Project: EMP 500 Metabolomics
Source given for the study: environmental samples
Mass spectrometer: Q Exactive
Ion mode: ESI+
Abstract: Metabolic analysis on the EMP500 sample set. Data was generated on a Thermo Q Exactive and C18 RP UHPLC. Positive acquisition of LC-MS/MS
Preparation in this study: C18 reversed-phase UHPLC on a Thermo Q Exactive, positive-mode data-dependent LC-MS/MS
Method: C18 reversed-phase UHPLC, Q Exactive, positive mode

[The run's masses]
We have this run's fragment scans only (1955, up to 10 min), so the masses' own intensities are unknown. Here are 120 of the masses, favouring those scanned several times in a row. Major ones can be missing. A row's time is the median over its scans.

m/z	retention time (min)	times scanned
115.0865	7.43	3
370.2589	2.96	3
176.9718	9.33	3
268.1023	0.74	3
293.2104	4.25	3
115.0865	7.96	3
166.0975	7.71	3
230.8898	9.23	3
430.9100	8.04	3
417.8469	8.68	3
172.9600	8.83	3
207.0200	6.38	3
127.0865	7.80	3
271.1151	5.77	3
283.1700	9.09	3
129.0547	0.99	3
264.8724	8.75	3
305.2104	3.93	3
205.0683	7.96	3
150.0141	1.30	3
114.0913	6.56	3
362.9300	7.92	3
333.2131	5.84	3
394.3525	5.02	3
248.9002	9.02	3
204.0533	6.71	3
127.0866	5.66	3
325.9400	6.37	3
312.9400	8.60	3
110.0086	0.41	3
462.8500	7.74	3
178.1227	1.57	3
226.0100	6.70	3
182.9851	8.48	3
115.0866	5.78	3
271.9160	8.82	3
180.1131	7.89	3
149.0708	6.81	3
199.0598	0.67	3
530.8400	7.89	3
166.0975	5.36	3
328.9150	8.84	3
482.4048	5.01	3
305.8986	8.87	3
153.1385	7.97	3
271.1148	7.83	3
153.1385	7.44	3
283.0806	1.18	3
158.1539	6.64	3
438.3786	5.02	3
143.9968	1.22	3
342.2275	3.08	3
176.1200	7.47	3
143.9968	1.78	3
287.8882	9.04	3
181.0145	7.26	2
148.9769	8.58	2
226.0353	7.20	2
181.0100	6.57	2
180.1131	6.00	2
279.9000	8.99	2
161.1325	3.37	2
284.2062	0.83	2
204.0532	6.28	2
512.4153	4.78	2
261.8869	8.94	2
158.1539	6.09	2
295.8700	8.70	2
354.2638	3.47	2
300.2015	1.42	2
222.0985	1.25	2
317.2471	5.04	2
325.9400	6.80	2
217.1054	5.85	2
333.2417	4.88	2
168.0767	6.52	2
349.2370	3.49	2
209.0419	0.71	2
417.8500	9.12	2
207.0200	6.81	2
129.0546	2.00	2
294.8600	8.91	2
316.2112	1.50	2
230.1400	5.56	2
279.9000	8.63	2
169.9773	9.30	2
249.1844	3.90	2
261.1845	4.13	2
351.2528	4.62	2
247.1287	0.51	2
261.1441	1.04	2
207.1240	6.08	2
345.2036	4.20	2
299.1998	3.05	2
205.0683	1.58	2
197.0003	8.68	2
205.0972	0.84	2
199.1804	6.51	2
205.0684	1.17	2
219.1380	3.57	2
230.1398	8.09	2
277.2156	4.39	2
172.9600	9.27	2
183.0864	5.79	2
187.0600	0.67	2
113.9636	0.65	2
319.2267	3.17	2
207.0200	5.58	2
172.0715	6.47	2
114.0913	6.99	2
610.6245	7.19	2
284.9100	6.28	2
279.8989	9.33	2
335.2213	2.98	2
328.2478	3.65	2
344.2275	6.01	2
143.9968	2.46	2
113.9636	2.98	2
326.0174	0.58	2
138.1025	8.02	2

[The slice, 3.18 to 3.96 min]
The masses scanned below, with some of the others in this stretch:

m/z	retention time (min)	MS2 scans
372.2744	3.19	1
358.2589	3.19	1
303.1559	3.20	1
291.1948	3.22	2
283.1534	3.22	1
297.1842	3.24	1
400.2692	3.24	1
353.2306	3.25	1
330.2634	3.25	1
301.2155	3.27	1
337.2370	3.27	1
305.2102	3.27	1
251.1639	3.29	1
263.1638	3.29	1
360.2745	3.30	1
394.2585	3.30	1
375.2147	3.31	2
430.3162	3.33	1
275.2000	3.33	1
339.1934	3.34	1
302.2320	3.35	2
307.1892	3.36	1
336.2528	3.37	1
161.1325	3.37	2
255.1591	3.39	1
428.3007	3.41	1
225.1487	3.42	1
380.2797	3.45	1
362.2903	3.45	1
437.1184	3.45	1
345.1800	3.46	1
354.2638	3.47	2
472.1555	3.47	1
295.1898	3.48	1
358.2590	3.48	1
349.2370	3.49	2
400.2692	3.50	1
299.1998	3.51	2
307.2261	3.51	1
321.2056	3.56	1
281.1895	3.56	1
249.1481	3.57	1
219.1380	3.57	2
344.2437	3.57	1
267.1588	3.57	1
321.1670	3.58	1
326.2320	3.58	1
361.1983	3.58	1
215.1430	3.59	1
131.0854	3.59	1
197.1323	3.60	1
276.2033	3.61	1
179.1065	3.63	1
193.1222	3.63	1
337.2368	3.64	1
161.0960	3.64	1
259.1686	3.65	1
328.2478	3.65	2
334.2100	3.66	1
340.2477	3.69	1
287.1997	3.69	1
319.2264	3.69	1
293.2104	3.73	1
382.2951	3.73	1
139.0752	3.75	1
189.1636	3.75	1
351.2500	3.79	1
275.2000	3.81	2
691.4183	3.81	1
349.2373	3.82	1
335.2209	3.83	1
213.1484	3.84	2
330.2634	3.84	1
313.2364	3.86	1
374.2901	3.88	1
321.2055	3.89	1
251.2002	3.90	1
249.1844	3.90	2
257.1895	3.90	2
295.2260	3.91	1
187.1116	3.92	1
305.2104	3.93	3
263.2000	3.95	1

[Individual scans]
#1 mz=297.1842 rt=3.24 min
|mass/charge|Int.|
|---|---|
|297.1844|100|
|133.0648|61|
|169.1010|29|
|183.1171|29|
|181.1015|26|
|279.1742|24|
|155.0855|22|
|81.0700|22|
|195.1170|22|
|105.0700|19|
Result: The ion is C20H25O2+.
Peak assignments: 297.1844 C20H25O2+ precursor; 279.1742 C20H23O+; 195.1170 C15H15+; 183.1171 C14H15+; 181.1015 C14H13+; 169.1010 C13H13+; 155.0855 C12H11+; 133.0648 C9H9O+; 105.0700 C8H9+; 81.0700 C6H9+

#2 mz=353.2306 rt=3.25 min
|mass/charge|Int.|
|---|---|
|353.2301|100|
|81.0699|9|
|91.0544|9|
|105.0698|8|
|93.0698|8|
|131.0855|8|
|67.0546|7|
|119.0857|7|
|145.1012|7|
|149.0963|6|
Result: Ion C20H33O5+, likely [M+H]+ of C20H32O5; structure open.
Chance of each structure for C20H32O5 [M+H]+: 8% CCCCCC(O)C1CC(C=CC=CCC=CCCCC(=O)O)OO1; 7% 15-keto Prostaglandin E1, CCCCCC(=O)C=CC1C(O)CC(=O)C1CCCCCCC(=O)O; 85% not listed
Peak assignments: 353.2301 C20H33O5+ precursor; 149.0963 C10H13O+; 145.1012 C11H13+; 131.0855 C10H11+; 119.0857 C9H11+; 105.0698 C8H9+; 93.0698 C7H9+; 91.0544 C7H7+; 81.0699 C6H9+; 67.0546 C5H7+

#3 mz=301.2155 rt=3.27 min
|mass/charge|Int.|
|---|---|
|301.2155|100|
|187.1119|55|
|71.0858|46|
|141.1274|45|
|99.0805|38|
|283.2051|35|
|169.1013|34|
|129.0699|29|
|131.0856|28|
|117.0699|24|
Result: The ion is C20H29O2+.
Peak assignments: 301.2155 C20H29O2+ precursor; 283.2051 C20H27O+; 187.1119 C13H15O+; 169.1013 C13H13+; 141.1274 C9H17O+; 131.0856 C10H11+; 129.0699 C10H9+; 117.0699 C9H9+; 99.0805 C6H11O+; 71.0858 C5H11+

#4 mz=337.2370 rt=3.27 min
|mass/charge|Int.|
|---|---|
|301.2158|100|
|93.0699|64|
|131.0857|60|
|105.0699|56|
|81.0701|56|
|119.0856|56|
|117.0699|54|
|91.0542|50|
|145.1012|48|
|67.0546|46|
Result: Ion C20H33O4+, likely [M+H]+ of C20H32O4; structure open.
Chance of each structure for C20H32O4 [M+H]+: 16% PGB1, CCCCCC(O)C=CC1=C(CCCCCCC(=O)O)C(=O)CC1; 84% not listed
Peak assignments: 301.2158 C20H29O2+; 145.1012 C11H13+; 131.0857 C10H11+; 119.0856 C9H11+; 117.0699 C9H9+; 105.0699 C8H9+; 93.0699 C7H9+; 91.0542 C7H7+; 81.0701 C6H9+; 67.0546 C5H7+

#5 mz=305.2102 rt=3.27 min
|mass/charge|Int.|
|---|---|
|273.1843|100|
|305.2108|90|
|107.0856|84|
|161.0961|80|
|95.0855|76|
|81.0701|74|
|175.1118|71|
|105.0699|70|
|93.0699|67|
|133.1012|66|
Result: The ion is C19H29O3+.
Chance of each structure for C19H28O3 [M+H]+: 12% CCC=CC=C1C(=O)C=CC1CCCCCCCC(=O)OC; 88% not listed
Peak assignments: 305.2108 C19H29O3+ precursor; 273.1843 C18H25O2+; 175.1118 C12H15O+; 161.0961 C11H13O+; 133.1012 C10H13+; 107.0856 C8H11+; 105.0699 C8H9+; 95.0855 C7H11+; 93.0699 C7H9+; 81.0701 C6H9+

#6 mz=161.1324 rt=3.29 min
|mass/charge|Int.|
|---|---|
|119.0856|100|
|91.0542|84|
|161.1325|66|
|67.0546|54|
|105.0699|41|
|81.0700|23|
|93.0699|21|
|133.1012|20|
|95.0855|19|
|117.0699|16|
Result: The ion is C12H17+.
Peak assignments: 161.1325 C12H17+ precursor; 133.1012 C10H13+; 119.0856 C9H11+; 117.0699 C9H9+; 105.0699 C8H9+; 95.0855 C7H11+; 93.0699 C7H9+; 91.0542 C7H7+; 81.0700 C6H9+; 67.0546 C5H7+

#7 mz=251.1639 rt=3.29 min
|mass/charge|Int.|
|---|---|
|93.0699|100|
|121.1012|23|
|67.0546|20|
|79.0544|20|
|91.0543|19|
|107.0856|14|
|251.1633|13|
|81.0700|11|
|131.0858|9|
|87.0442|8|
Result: The ion is C15H23O3+.
Peak assignments: 251.1633 C15H23O3+ precursor; 131.0858 C10H11+; 121.1012 C9H13+; 107.0856 C8H11+; 93.0699 C7H9+; 91.0543 C7H7+; 87.0442 C4H7O2+; 81.0700 C6H9+; 79.0544 C6H7+; 67.0546 C5H7+

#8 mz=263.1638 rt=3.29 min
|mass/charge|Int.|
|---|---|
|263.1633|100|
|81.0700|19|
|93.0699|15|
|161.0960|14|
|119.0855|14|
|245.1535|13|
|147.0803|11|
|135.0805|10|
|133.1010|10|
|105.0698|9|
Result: The ion is C16H23O3+.
Peak assignments: 263.1633 C16H23O3+ precursor; 245.1535 C16H21O2+; 161.0960 C11H13O+; 147.0803 C10H11O+; 135.0805 C9H11O+; 133.1010 C10H13+; 119.0855 C9H11+; 105.0698 C8H9+; 93.0699 C7H9+; 81.0700 C6H9+

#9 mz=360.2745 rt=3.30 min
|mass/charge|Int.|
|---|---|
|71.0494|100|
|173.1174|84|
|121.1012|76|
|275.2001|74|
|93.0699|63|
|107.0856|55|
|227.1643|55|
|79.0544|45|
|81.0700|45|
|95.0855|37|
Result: Ion C19H38NO5+, likely [M+NH4]+ of C19H34O5; structure open. Likely class: Fatty Acyls.
Peak assignments: 275.2001 C18H27O2+; 227.1643 C13H23O3+; 173.1174 C9H17O3+; 121.1012 C9H13+; 107.0856 C8H11+; 95.0855 C7H11+; 93.0699 C7H9+; 81.0700 C6H9+; 79.0544 C6H7+; 71.0494 C4H7O+

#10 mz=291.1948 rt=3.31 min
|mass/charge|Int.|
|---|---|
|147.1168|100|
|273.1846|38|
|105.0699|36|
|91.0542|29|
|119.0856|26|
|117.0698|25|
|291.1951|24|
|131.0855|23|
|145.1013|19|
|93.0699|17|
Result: The ion is C18H27O3+.
Peak assignments: 291.1951 C18H27O3+ precursor; 273.1846 C18H25O2+; 147.1168 C11H15+; 145.1013 C11H13+; 131.0855 C10H11+; 119.0856 C9H11+; 117.0698 C9H9+; 105.0699 C8H9+; 93.0699 C7H9+; 91.0542 C7H7+

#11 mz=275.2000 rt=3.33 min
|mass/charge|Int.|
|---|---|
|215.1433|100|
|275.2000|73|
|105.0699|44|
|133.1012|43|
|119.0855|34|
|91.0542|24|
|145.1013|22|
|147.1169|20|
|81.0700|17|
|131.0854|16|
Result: The ion is C18H27O2+.
Peak assignments: 275.2000 C18H27O2+ precursor; 215.1433 C15H19O+; 147.1169 C11H15+; 145.1013 C11H13+; 133.1012 C10H13+; 131.0854 C10H11+; 119.0855 C9H11+; 105.0699 C8H9+; 91.0542 C7H7+; 81.0700 C6H9+

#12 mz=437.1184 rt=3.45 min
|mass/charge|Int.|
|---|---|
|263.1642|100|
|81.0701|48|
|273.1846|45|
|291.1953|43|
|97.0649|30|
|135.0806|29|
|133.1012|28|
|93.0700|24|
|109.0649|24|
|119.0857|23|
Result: Fragments with one fitting formula: 135.0806 C9H11O+, 133.1012 C10H13+, 119.0857 C9H11+, 109.0649 C7H9O+, 97.0649 C6H9O+, 93.0700 C7H9+, 81.0701 C6H9+.

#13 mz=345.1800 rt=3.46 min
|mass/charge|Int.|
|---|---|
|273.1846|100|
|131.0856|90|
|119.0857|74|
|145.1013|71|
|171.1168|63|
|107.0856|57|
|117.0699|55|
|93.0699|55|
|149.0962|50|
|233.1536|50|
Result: The ion is C19H25N2O4+. Another ion of the same compound would help confirm this.
Peak assignments: 273.1846 C18H25O2+; 233.1536 C15H21O2+; 171.1168 C13H15+; 149.0962 C10H13O+; 145.1013 C11H13+; 131.0856 C10H11+; 119.0857 C9H11+; 117.0699 C9H9+; 107.0856 C8H11+; 93.0699 C7H9+

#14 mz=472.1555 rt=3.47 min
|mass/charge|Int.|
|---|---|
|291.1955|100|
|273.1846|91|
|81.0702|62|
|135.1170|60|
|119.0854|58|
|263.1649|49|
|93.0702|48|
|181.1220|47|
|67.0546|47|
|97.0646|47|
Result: Ranked ion formulas (unconfirmed): C19H26N3O11+ 0.47. Fragments with one fitting formula: 135.1170 C10H15+, 119.0854 C9H11+, 93.0702 C7H9+, 81.0702 C6H9+, 67.0546 C5H7+.

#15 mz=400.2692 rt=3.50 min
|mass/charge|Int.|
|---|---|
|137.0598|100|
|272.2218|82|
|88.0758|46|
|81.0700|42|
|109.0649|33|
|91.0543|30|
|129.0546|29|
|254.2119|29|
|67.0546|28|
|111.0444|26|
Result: Tentative composition C21H38NO6+.
Chance of each structure for C21H34O6 [M+NH4]+: 14% Dimoxaprost, CCOCC(C)(C)C(O)C=CC1C(O)CC(=O)C1CC=CCCCC(=O)O; 86% not listed
Peak assignments: 272.2218 C15H30NO3+; 254.2119 C15H28NO2+; 137.0598 C8H9O2+; 129.0546 C6H9O3+; 111.0444 C6H7O2+; 109.0649 C7H9O+; 91.0543 C7H7+; 88.0758 C4H10NO+; 81.0700 C6H9+; 67.0546 C5H7+

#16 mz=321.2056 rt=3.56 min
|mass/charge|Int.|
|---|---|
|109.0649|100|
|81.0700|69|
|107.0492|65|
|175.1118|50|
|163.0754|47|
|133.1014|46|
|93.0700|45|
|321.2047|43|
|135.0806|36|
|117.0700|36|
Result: The ion is C19H29O4+.
Peak assignments: 321.2047 C19H29O4+ precursor; 175.1118 C12H15O+; 163.0754 C10H11O2+; 135.0806 C9H11O+; 133.1014 C10H13+; 117.0700 C9H9+; 109.0649 C7H9O+; 107.0492 C7H7O+; 93.0700 C7H9+; 81.0700 C6H9+

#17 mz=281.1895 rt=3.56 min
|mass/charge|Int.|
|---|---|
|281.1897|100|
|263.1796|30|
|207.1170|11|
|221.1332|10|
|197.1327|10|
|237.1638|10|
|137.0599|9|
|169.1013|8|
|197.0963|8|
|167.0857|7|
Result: The ion is C20H25O+.
Peak assignments: 281.1897 C20H25O+ precursor; 263.1796 C20H23+; 237.1638 C18H21+; 221.1332 C17H17+; 207.1170 C16H15+; 197.1327 C15H17+; 197.0963 C14H13O+; 169.1013 C13H13+; 167.0857 C13H11+

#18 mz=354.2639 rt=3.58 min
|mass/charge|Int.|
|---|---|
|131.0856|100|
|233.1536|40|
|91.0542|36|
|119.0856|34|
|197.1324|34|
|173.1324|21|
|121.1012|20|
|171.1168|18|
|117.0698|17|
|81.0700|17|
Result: Ion C20H36NO4+, likely [M+NH4]+ of C20H32O4; structure open.
Peak assignments: 173.1324 C13H17+; 171.1168 C13H15+; 131.0856 C10H11+; 121.1012 C9H13+; 119.0856 C9H11+; 117.0698 C9H9+; 91.0542 C7H7+; 81.0700 C6H9+

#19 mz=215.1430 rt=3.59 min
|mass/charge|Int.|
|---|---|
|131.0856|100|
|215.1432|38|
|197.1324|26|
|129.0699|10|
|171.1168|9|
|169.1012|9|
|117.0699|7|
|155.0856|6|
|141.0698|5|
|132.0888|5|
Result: The ion is C15H19O+.
Peak assignments: 215.1432 C15H19O+ precursor; 197.1324 C15H17+; 171.1168 C13H15+; 169.1012 C13H13+; 155.0856 C12H11+; 141.0698 C11H9+; 131.0856 C10H11+; 129.0699 C10H9+; 117.0699 C9H9+

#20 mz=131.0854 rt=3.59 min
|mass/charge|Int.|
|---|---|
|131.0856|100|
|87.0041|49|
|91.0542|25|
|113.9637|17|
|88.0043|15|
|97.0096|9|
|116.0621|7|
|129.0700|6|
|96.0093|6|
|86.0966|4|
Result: Tentative composition C10H11+.

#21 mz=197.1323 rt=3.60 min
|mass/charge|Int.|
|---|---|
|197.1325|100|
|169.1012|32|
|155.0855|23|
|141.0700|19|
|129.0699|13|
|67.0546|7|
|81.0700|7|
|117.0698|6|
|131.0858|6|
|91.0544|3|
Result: The ion is C15H17+.
Peak assignments: 197.1325 C15H17+ precursor; 169.1012 C13H13+; 155.0855 C12H11+; 141.0700 C11H9+; 131.0858 C10H11+; 129.0699 C10H9+; 117.0698 C9H9+; 91.0544 C7H7+; 81.0700 C6H9+; 67.0546 C5H7+

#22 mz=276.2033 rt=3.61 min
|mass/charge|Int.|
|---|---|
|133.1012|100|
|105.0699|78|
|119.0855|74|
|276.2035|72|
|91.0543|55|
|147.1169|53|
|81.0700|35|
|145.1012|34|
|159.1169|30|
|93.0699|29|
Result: Tentative composition C18H27O2+. The selected precursor is its M+1 isotope peak.

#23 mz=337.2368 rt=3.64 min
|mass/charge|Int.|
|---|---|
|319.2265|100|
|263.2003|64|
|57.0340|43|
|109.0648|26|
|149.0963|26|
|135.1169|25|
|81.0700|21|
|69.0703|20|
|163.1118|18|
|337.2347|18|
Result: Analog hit: FA 18:2;O3 | [M+H-2H2O]+ | delta +44.0262 | +C2H4O. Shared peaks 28, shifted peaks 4. Ion formula C20H33O4+. Treat the relationship as a lead only.
Peak assignments: 337.2347 C20H33O4+ precursor; 319.2265 C20H31O3+; 163.1118 C11H15O+; 149.0963 C10H13O+; 135.1169 C10H15+; 109.0648 C7H9O+; 81.0700 C6H9+; 69.0703 C5H9+

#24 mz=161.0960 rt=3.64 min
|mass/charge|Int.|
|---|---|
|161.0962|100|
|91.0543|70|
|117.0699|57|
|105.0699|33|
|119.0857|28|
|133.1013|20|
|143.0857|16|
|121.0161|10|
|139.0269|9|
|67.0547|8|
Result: The ion is C11H13O+.
Peak assignments: 161.0962 C11H13O+ precursor; 143.0857 C11H11+; 133.1013 C10H13+; 119.0857 C9H11+; 117.0699 C9H9+; 105.0699 C8H9+; 91.0543 C7H7+; 67.0547 C5H7+

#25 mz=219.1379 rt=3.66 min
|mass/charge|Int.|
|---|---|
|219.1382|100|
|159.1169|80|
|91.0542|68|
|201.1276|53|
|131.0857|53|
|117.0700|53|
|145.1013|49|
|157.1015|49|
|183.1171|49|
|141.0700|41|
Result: The ion is C14H19O2+.
Peak assignments: 219.1382 C14H19O2+ precursor; 201.1276 C14H17O+; 183.1171 C14H15+; 159.1169 C12H15+; 157.1015 C12H13+; 145.1013 C11H13+; 141.0700 C11H9+; 131.0857 C10H11+; 117.0700 C9H9+; 91.0542 C7H7+

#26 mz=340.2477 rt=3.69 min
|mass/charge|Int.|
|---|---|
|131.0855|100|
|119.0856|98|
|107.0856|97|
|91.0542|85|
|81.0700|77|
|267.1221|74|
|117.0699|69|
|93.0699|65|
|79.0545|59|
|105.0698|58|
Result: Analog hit: 7-hydroxy-1,4a-dimethyl-9-oxo-7-propan-2-yl-2,3,4,4b,5,6,10,10a-octahydrophenanthrene-1-carboxylic acid | CC(C)C1(O)C=C2C(=O)CC3C(C)(C(=O)O)CCCC3(C)C2CC1 | [M+NH4]+ | delta -12.0000 | -C. (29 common, 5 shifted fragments) Ion C19H34NO4+, neutral C19H30O4. The scaffold is a hypothesis.
Peak assignments: 131.0855 C10H11+; 119.0856 C9H11+; 117.0699 C9H9+; 107.0856 C8H11+; 105.0698 C8H9+; 93.0699 C7H9+; 91.0542 C7H7+; 81.0700 C6H9+; 79.0545 C6H7+

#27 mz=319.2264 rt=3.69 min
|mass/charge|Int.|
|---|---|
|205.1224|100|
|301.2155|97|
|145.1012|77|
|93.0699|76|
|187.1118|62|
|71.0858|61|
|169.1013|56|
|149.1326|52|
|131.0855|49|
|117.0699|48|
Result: The ion is C20H31O3+.
Peak assignments: 301.2155 C20H29O2+; 205.1224 C13H17O2+; 187.1118 C13H15O+; 169.1013 C13H13+; 149.1326 C11H17+; 145.1012 C11H13+; 131.0855 C10H11+; 117.0699 C9H9+; 93.0699 C7H9+; 71.0858 C5H11+

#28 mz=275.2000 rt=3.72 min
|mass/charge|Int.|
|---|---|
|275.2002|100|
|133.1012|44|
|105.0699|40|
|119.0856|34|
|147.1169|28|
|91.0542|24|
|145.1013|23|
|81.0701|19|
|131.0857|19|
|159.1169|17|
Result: The ion is C18H27O2+. Likely class: Fatty Acyls.
Peak assignments: 275.2002 C18H27O2+ precursor; 159.1169 C12H15+; 147.1169 C11H15+; 145.1013 C11H13+; 133.1012 C10H13+; 131.0857 C10H11+; 119.0856 C9H11+; 105.0699 C8H9+; 91.0542 C7H7+; 81.0701 C6H9+

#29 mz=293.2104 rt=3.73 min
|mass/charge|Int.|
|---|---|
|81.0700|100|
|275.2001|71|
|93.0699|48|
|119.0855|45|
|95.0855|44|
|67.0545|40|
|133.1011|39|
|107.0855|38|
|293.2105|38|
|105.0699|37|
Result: Ion C18H29O3+, likely [M+H]+ of C18H28O3; structure open. Likely class: Fatty Acyls.
Peak assignments: 293.2105 C18H29O3+ precursor; 275.2001 C18H27O2+; 133.1011 C10H13+; 119.0855 C9H11+; 107.0855 C8H11+; 105.0699 C8H9+; 95.0855 C7H11+; 93.0699 C7H9+; 81.0700 C6H9+; 67.0545 C5H7+

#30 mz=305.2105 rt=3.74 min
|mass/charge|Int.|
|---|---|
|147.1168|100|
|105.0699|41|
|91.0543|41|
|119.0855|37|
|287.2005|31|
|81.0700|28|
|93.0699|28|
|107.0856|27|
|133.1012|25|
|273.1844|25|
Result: The ion is C19H29O3+.
Peak assignments: 287.2005 C19H27O2+; 273.1844 C18H25O2+; 147.1168 C11H15+; 133.1012 C10H13+; 119.0855 C9H11+; 107.0856 C8H11+; 105.0699 C8H9+; 93.0699 C7H9+; 91.0543 C7H7+; 81.0700 C6H9+

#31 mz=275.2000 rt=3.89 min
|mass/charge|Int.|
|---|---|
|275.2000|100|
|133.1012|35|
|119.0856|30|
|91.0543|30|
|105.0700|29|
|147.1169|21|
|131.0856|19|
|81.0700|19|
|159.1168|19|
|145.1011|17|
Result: The ion is C18H27O2+. Likely class: Fatty Acyls.
Peak assignments: 275.2000 C18H27O2+ precursor; 159.1168 C12H15+; 147.1169 C11H15+; 145.1011 C11H13+; 133.1012 C10H13+; 131.0856 C10H11+; 119.0856 C9H11+; 105.0700 C8H9+; 91.0543 C7H7+; 81.0700 C6H9+

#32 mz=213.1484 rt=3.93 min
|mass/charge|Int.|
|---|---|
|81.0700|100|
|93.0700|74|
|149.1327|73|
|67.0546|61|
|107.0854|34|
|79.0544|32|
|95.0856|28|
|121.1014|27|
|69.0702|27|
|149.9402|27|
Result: The ion is C12H21O3+.
Peak assignments: 149.1327 C11H17+; 121.1014 C9H13+; 107.0854 C8H11+; 95.0856 C7H11+; 93.0700 C7H9+; 81.0700 C6H9+; 79.0544 C6H7+; 69.0702 C5H9+; 67.0546 C5H7+

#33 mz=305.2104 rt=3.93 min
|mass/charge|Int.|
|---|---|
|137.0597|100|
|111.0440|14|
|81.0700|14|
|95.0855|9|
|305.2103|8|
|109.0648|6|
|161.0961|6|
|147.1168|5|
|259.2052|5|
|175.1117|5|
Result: The ion is C19H29O3+.
Peak assignments: 305.2103 C19H29O3+ precursor; 259.2052 C18H27O+; 175.1117 C12H15O+; 161.0961 C11H13O+; 147.1168 C11H15+; 137.0597 C8H9O2+; 111.0440 C6H7O2+; 109.0648 C7H9O+; 95.0855 C7H11+; 81.0700 C6H9+

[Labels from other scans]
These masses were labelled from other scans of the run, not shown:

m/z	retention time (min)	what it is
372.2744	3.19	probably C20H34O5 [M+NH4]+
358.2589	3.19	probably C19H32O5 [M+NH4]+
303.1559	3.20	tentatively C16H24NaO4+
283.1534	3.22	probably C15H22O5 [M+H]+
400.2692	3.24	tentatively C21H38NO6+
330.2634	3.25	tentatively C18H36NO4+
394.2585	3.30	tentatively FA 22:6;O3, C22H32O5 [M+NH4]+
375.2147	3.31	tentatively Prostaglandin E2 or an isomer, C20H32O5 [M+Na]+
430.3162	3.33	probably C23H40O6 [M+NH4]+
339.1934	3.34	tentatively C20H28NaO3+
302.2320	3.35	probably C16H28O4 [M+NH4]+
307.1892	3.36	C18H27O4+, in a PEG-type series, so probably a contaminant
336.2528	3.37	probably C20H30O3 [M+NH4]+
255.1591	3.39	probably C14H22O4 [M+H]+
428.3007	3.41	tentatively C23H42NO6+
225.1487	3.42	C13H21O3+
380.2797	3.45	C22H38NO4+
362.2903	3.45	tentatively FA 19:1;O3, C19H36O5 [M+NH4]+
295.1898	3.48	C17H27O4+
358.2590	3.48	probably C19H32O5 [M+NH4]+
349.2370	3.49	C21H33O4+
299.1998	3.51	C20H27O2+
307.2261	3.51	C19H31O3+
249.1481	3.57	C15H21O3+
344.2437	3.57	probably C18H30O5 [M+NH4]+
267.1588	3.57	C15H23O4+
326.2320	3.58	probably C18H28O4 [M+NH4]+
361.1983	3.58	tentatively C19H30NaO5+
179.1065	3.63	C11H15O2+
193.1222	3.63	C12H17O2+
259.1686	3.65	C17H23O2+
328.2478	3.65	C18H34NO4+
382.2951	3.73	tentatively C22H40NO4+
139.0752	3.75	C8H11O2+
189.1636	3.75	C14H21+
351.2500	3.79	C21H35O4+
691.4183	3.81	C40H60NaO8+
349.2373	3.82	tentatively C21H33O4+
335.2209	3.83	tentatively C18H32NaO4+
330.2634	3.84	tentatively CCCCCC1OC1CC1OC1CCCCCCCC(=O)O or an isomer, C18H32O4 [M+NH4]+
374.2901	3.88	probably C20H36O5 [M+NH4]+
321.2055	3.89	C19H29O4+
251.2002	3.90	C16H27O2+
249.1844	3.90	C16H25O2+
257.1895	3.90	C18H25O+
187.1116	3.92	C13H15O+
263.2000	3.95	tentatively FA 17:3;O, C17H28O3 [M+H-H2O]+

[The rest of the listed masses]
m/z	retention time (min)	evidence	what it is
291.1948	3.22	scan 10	C18H27O3+
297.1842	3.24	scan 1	C20H25O2+
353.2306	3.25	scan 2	probably C20H32O5 [M+H]+
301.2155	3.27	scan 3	C20H29O2+
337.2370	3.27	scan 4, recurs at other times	probably C20H32O4 [M+H]+ (perhaps background, or a peak's tail)
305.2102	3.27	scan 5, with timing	probably [M+H-2H2O]+ of the molecule that gives 358.2589 (C19H32O5)
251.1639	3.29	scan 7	C15H23O3+
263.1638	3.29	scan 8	C16H23O3+, in a PEG-type series, so probably a contaminant
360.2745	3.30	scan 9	probably C19H34O5 [M+NH4]+
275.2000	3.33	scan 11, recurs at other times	C18H27O2+ (perhaps background, or a peak's tail)
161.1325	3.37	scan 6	C12H17+
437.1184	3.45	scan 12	no label
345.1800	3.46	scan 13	probably C19H25N2O4+
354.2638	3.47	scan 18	probably C20H32O4 [M+NH4]+
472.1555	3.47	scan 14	no label
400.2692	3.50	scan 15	tentatively C21H38NO6+
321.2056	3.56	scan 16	C19H29O4+
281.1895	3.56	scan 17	C20H25O+
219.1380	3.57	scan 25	C14H19O2+, in a PEG-type series, so probably a contaminant
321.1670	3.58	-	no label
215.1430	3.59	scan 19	C15H19O+
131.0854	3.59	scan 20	tentatively C10H11+, in a PEG-type series, so probably a contaminant
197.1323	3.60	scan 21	C15H17+
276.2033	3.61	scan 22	perhaps an isotope peak of C18H27O2+
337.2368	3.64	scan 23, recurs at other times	C20H33O4+ (perhaps background, or a peak's tail)
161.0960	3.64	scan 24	C11H13O+
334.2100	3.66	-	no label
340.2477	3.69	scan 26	probably C19H30O4 [M+NH4]+
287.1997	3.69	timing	probably [M+H-2H2O]+ of the molecule that gives 340.2477 (C19H30O4)
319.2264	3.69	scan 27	C20H31O3+
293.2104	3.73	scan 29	probably C18H28O3 [M+H]+
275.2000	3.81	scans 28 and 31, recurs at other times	C18H27O2+ (perhaps background, or a peak's tail)
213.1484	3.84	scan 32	C12H21O3+
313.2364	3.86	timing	probably [M+H]+ of the molecule that gives 330.2634 (tentatively CCCCCC1OC1CC1OC1CCCCCCCC(=O)O or an isomer)
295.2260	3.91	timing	probably [M+H-H2O]+ of the molecule that gives 330.2634 (tentatively CCCCCC1OC1CC1OC1CCCCCCCC(=O)O or an isomer)
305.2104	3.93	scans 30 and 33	C19H29O3+

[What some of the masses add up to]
- At 3.19 min, 2 masses probably come from one molecule, C19H32O5: 358.2589 [M+NH4]+ and 305.2102 [M+H-2H2O]+.
- At 3.69 min, 2 masses probably come from one molecule, C19H30O4: 340.2477 [M+NH4]+ and 287.1997 [M+H-2H2O]+.
- At 3.84 min, 3 masses probably come from one molecule, tentatively CCCCCC1OC1CC1OC1CCCCCCCC(=O)O or an isomer (C18H32O4): 330.2634 [M+NH4]+, 313.2364 [M+H]+ and 295.2260 [M+H-H2O]+.